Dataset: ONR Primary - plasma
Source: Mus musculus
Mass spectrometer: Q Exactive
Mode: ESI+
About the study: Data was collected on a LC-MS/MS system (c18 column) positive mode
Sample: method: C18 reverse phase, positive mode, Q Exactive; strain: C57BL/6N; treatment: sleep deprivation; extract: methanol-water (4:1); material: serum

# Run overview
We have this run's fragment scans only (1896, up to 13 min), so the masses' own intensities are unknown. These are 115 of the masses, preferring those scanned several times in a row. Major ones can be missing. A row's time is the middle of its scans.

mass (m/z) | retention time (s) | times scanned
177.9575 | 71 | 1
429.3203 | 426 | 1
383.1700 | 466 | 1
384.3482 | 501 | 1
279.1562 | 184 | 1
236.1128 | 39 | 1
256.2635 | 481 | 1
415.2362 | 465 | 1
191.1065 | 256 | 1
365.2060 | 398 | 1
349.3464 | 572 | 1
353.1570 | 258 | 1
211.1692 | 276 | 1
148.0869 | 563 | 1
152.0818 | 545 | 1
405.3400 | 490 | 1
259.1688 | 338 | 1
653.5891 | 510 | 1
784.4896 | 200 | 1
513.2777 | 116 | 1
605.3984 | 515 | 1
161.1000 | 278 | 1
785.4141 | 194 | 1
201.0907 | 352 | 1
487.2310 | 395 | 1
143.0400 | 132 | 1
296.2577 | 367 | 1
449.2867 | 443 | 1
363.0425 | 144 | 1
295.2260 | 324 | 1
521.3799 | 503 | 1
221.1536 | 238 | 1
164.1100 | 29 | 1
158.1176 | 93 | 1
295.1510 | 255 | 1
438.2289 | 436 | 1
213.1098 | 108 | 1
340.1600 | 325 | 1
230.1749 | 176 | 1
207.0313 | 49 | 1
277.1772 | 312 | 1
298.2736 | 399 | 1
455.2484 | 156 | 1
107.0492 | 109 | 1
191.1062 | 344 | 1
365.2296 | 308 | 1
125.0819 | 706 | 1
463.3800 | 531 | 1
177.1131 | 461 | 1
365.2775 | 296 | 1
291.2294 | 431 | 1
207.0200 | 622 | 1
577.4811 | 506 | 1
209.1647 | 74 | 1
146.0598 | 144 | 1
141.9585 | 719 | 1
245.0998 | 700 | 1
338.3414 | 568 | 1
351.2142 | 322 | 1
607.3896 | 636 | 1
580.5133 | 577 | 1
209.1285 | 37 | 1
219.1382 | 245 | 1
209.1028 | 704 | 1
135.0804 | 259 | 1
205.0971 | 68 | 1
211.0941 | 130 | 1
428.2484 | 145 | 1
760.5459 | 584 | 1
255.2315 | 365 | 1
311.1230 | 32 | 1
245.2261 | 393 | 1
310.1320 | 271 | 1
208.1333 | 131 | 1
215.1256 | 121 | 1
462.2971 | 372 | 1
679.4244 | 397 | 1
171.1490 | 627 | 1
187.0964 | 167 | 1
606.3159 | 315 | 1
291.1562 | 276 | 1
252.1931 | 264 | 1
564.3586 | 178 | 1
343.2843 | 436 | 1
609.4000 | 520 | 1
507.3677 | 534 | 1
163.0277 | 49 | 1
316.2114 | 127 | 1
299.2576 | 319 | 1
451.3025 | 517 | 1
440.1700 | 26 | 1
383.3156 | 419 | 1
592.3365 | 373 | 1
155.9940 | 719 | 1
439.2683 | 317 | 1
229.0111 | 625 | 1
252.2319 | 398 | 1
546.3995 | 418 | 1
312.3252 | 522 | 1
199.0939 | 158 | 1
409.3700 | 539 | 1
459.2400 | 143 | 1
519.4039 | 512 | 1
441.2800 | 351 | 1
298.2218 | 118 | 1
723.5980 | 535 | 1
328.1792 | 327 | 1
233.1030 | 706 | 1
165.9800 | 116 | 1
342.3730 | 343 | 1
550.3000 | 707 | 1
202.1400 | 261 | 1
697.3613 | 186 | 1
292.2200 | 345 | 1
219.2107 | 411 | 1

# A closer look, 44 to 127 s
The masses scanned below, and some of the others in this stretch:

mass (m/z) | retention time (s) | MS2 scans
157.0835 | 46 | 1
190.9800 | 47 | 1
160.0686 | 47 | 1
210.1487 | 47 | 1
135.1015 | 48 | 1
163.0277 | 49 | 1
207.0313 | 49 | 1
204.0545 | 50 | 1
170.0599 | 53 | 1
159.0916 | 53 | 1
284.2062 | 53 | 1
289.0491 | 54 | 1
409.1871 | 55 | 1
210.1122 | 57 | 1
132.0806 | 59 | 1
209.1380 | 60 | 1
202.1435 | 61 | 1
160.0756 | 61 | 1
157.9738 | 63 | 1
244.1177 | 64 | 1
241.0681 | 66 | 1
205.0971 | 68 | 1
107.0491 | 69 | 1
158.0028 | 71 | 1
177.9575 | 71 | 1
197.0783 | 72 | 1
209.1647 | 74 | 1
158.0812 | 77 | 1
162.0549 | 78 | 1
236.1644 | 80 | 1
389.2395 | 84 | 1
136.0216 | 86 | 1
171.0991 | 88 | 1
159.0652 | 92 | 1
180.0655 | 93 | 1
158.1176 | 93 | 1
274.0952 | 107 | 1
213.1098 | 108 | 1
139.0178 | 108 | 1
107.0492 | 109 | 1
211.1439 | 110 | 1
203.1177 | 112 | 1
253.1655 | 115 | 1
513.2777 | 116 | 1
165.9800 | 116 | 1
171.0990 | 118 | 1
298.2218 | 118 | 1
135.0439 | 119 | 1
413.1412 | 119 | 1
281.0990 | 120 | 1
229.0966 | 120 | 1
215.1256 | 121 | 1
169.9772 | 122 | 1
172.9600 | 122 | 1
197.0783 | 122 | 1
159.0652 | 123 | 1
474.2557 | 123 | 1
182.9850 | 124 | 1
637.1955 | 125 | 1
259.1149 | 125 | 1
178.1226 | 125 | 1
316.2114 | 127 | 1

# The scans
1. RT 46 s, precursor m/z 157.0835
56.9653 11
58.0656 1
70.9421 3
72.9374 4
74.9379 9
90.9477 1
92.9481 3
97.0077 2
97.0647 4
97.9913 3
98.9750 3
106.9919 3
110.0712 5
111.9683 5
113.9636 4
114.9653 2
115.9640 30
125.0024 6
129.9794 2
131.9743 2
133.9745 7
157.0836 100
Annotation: Ion formula C6H14NaO3+; adduct and structure open. This ion alone may not settle the call.

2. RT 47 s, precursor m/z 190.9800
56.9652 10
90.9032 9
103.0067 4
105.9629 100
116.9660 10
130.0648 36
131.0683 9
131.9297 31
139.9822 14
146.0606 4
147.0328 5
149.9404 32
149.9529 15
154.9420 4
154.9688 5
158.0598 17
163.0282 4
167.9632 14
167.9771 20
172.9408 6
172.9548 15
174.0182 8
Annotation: Reads as inorganic or metal-containing ion. Estimated probability 0.80.

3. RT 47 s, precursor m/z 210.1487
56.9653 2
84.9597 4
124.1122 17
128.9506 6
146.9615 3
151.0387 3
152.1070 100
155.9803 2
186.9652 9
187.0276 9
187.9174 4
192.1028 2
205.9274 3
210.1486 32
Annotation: Ion formula C12H20NO2+; adduct and structure open. Estimated probability 0.98.
Peak assignments: 210.1486: C12H20NO2+ (precursor) | 152.1070: C9H14NO+ | 124.1122: C8H14N+

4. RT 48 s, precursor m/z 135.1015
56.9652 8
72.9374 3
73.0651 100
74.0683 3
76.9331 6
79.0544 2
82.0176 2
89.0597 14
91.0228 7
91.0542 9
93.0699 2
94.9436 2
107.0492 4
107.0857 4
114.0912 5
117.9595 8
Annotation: [M+H]+ of C6H14O3, probably 2-(2-Ethoxyethoxy)ethanol, CCOCCOCCO. A better scan would help confirm this. Estimated probability 0.74.
Candidates for C6H14O3 [M+H]+, with the chance of each: 2-(2-Ethoxyethoxy)ethanol, CCOCCOCCO: 0.74 | none of these: 0.26
Peak assignments: 89.0597: C4H9O2+ | 73.0651: C4H9O+ (piece *CCOCC)

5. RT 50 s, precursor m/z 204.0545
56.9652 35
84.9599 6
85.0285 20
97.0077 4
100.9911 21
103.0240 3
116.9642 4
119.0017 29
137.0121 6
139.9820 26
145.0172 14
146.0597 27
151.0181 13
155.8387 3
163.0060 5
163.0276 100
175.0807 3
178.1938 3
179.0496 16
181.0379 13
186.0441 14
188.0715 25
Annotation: Losses from the precursor: H2O to 186.0441. Small ions: 85.0285 C4H5O2+. No formula scored well. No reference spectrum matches.

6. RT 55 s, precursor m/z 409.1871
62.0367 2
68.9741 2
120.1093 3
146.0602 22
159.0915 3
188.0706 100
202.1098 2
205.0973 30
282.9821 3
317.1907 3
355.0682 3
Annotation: Ion formula C22H25N4O4+; adduct and structure open. Estimated probability 0.99. Class: Indoles and derivatives.
Peak assignments: 205.0973: C11H13N2O2+ | 188.0706: C11H10NO2+ | 146.0602: C9H8NO+

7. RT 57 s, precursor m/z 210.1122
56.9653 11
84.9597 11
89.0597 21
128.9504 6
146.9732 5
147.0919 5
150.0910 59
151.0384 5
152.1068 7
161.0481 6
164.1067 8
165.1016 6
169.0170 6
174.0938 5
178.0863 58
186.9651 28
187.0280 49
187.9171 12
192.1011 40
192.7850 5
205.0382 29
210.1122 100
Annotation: Ion formula C11H16NO3+; adduct and structure open. Estimated probability 0.95.
Peak assignments: 210.1122: C11H16NO3+ (precursor) | 192.1011: C11H14NO2+ | 178.0863: C10H12NO2+ | 164.1067: C10H14NO+ | 152.1068: C9H14NO+ | 151.0384: C8H7O3+ | 150.0910: C9H12NO+

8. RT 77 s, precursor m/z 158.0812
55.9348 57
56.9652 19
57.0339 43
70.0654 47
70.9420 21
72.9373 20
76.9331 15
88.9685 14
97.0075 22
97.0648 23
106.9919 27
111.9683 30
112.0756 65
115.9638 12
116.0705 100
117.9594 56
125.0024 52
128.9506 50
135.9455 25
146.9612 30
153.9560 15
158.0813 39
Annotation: Tentatively N-acetylproline, CC(=O)N1CCCC1C(=O)O (C7H11NO3, [M+H]+). Some main peaks are unassigned, so the spectrum may be mixed.

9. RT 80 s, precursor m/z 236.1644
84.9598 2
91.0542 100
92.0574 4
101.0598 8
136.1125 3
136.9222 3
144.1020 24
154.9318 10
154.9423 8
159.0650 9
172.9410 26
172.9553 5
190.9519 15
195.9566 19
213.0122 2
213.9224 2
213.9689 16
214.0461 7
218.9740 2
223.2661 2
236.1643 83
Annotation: Best ion formula, uncertain: C14H22NO2+. The call may need more than this one scan. Estimated probability 0.81.
Candidates for C14H22NO2 [M]+, with the chance of each: C[N+](C)(CCCCC(=O)O)Cc1ccccc1 (in silico): 0.12 | none of these: 0.88
Peak assignments: 236.1643: C14H22NO2+ (precursor) | 144.1020: C7H14NO2+ | 101.0598: C5H9O2+ | 91.0542: C7H7+

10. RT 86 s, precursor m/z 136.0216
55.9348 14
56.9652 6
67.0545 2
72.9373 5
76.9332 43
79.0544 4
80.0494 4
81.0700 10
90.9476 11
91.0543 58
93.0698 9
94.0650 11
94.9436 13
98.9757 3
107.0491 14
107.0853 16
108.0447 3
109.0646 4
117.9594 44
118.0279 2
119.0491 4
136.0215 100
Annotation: Reads as inorganic or metal-containing ion. Estimated probability 0.80.

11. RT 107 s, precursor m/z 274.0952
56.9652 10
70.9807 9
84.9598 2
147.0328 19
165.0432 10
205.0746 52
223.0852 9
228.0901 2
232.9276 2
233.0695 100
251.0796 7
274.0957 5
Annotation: Likely calcium adduct ion: CaC10H20NO5+. Estimated probability 0.82.

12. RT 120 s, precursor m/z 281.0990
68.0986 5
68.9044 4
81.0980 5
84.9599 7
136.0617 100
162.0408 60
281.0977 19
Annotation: C10H13N6O4+; most likely C10H12N6O4 as [M+H]+. No structure assigned. Estimated probability 0.72.
Candidates for C10H12N6O4 [M+H]+, with the chance of each: 3-hydroxy-2-(7H-purin-6-ylcarbamoylamino)butanoic acid, CC(O)C(NC(=O)Nc1ncnc2nc[nH]c12)C(=O)O: 0.11 | none of these: 0.89
Peak assignments: 281.0977: C10H13N6O4+ (precursor) | 162.0408: C6H4N5O+ | 136.0617: C5H6N5+

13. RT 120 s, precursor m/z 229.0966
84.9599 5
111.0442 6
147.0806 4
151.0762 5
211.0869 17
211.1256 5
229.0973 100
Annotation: C13H13N2O2+; most likely C13H12N2O2 as [M+H]+. No structure assigned. Estimated probability 0.81.
Candidates for C13H12N2O2 [M+H]+, with the chance of each: 3-[(2-acetyl-3-oxobut-1-en-1-yl)amino]benzonitrile, CC(=O)C(=CNc1cccc(C#N)c1)C(C)=O: 0.38 | 4-[(2-acetyl-3-oxobut-1-en-1-yl)amino]benzonitrile, CC(=O)C(=CNc1ccc(C#N)cc1)C(C)=O: 0.05 | none of these: 0.57
Peak assignments: 229.0973: C13H13N2O2+ (precursor) | 211.0869: C13H11N2O+ | 151.0762: C9H11O2+ | 147.0806: C10H11O+ | 111.0442: C6H7O2+

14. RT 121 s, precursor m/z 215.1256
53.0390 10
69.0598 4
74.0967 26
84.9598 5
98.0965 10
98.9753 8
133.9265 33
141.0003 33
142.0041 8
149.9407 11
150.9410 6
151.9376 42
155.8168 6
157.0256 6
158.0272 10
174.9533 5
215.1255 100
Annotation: Small ions: 98.0965 C6H12N+, 74.0967 C4H12N+. No formula scored well. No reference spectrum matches.

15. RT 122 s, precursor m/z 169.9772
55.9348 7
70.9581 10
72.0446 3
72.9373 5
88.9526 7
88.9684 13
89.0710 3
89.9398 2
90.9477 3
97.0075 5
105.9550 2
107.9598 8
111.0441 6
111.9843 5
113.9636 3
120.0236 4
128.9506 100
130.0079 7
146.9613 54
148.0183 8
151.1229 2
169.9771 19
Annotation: Reads as inorganic or metal-containing ion. Estimated probability 0.80.

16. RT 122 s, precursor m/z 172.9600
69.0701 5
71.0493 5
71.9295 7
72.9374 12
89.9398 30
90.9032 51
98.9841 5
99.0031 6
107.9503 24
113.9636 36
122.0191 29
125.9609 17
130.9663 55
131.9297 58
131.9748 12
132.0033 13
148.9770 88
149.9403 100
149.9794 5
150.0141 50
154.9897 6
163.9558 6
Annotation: Reads as inorganic or metal-containing ion. Estimated probability 0.80.

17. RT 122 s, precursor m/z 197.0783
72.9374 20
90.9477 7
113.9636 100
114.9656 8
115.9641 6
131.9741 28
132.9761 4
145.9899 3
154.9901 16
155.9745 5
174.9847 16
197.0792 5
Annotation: Reads as inorganic or metal-containing ion. Estimated probability 0.80.

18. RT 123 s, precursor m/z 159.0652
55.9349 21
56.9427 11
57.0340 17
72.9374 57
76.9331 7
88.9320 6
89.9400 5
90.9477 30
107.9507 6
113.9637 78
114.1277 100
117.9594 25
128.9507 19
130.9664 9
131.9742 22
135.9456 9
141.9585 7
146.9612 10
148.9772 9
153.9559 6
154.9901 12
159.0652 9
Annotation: Best ion formula, uncertain: C7H11O4+. The call may need more than this one scan. Some main peaks are unassigned, so the spectrum may be mixed.

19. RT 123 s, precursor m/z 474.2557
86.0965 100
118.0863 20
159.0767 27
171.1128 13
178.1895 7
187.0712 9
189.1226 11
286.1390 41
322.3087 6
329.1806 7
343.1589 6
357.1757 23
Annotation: [M+H]+ of C20H35N5O8; a weak lead is CC(C)CC(N)C(=O)NC(C)C(=O)NCC(=O)NC(CC(=O)O)C(=O)NC(C(=O)O)C(C)C or something close to it. Estimated probability 0.51.
Peak assignments: 357.1757: C15H25N4O6+ | 286.1390: C12H20N3O5+ | 189.1226: C8H17N2O3+ | 187.0712: C7H11N2O4+ | 171.1128: C8H15N2O2+ | 159.0767: C6H11N2O3+ | 118.0863: C5H12NO2+ | 86.0965: C5H12N+

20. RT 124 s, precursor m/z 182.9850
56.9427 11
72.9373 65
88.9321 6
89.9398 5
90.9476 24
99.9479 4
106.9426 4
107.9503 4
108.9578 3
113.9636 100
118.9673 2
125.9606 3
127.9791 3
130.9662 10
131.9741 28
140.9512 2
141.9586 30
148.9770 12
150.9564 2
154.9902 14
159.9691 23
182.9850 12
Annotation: Reads as inorganic or metal-containing ion. Estimated probability 0.80.

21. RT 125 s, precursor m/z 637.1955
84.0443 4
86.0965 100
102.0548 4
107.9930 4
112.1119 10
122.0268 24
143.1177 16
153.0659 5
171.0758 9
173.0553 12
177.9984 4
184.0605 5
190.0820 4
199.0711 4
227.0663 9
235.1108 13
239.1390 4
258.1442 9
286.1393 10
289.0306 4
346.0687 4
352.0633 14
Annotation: C23H37N6O11S2+; most likely C23H36N6O11S2 as [M+H]+. No structure assigned. Estimated probability 0.79.
Peak assignments: 286.1393: C12H20N3O5+ | 258.1442: C11H20N3O4+ | 199.0711: C8H11N2O4+ | 184.0605: C8H10NO4+ | 173.0553: C6H9N2O4+ | 171.0758: C7H11N2O3+ | 153.0659: C7H9N2O2+ | 143.1177: C7H15N2O+ | 122.0268: C3H8NO2S+ | 112.1119: C7H14N+ | 102.0548: C4H8NO2+ | 86.0965: C5H12N+ | 84.0443: C4H6NO+

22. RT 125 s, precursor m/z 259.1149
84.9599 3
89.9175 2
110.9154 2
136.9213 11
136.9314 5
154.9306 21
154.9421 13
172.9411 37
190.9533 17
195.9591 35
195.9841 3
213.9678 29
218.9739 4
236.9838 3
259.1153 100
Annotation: Reads as inorganic or metal-containing ion. Estimated probability 0.80.

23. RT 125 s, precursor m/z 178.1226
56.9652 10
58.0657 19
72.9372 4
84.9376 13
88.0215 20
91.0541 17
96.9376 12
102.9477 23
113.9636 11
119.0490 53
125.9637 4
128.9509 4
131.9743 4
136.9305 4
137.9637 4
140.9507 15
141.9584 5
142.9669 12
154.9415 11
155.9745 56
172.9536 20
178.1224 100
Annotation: Ion formula C11H16NO+; adduct and structure open. A better scan would help confirm this. Some main peaks are unassigned, so the spectrum may be mixed.

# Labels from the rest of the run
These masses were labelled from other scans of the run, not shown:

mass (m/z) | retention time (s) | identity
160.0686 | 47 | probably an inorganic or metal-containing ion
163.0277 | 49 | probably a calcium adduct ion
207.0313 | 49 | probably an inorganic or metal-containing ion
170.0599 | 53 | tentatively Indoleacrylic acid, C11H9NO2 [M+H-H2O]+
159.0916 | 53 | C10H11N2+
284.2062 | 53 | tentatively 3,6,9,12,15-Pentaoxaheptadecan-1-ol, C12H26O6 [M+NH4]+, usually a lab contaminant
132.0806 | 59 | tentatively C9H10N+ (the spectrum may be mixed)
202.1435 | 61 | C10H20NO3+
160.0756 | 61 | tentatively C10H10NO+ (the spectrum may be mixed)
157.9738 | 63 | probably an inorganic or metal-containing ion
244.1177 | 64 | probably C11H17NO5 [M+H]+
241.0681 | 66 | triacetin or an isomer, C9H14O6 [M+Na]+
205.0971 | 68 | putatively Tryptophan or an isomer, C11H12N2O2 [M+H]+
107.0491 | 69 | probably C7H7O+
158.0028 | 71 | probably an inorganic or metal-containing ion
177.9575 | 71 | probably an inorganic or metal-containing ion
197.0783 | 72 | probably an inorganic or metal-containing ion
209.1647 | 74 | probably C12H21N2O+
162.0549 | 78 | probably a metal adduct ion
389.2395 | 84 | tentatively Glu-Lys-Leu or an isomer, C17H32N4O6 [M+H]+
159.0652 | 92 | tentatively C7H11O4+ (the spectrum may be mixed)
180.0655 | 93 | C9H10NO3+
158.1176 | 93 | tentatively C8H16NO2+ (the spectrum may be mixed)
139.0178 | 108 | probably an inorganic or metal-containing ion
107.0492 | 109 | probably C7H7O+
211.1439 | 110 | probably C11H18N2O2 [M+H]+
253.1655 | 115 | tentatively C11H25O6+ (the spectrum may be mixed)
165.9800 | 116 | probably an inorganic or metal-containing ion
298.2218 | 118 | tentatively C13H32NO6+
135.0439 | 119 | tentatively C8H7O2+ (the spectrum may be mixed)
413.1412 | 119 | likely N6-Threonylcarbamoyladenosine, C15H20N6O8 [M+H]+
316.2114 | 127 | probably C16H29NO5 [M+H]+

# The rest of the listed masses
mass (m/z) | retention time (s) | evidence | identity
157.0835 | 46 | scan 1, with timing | probably [M+Na]+ of the molecule that gives 135.1015 (likely 2-(2-Ethoxyethoxy)ethanol), usually a lab contaminant
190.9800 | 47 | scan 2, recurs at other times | probably an inorganic or metal-containing ion (perhaps background, or a peak's tail)
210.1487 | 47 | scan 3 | C12H20NO2+
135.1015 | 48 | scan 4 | likely 2-(2-Ethoxyethoxy)ethanol, C6H14O3 [M+H]+, usually a lab contaminant
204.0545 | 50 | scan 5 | unassigned
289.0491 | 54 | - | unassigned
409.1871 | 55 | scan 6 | C22H25N4O4+
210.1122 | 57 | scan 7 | C11H16NO3+
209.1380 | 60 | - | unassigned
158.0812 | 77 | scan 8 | tentatively N-acetylproline, C7H11NO3 [M+H]+ (the spectrum may be mixed)
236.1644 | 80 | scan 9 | tentatively C14H22NO2+
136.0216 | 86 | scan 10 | probably an inorganic or metal-containing ion
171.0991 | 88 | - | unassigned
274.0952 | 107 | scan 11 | probably a calcium adduct ion
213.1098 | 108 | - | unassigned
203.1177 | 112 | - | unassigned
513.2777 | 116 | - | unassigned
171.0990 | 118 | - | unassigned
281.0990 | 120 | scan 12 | probably C10H12N6O4 [M+H]+
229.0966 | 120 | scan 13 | probably C13H12N2O2 [M+H]+
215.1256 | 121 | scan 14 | unassigned
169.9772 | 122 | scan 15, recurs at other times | probably an inorganic or metal-containing ion (perhaps background, or a peak's tail)
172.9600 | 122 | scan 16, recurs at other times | probably an inorganic or metal-containing ion (perhaps background, or a peak's tail)
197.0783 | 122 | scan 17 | probably an inorganic or metal-containing ion
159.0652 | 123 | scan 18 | tentatively C7H11O4+ (the spectrum may be mixed)
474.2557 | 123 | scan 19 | tentatively CC(C)CC(N)C(=O)NC(C)C(=O)NCC(=O)NC(CC(=O)O)C(=O)NC(C(=O)O)C(C)C or an isomer, C20H35N5O8 [M+H]+
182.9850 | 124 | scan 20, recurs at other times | probably an inorganic or metal-containing ion (perhaps background, or a peak's tail)
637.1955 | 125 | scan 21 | probably C23H36N6O11S2 [M+H]+
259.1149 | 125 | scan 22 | probably an inorganic or metal-containing ion
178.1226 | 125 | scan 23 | probably C11H16NO+ (the spectrum may be mixed)

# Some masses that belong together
- At 48 s, 2 masses probably come from one molecule, likely 2-(2-Ethoxyethoxy)ethanol (C6H14O3), usually a lab contaminant: 135.1015 [M+H]+ and 157.0835 [M+Na]+.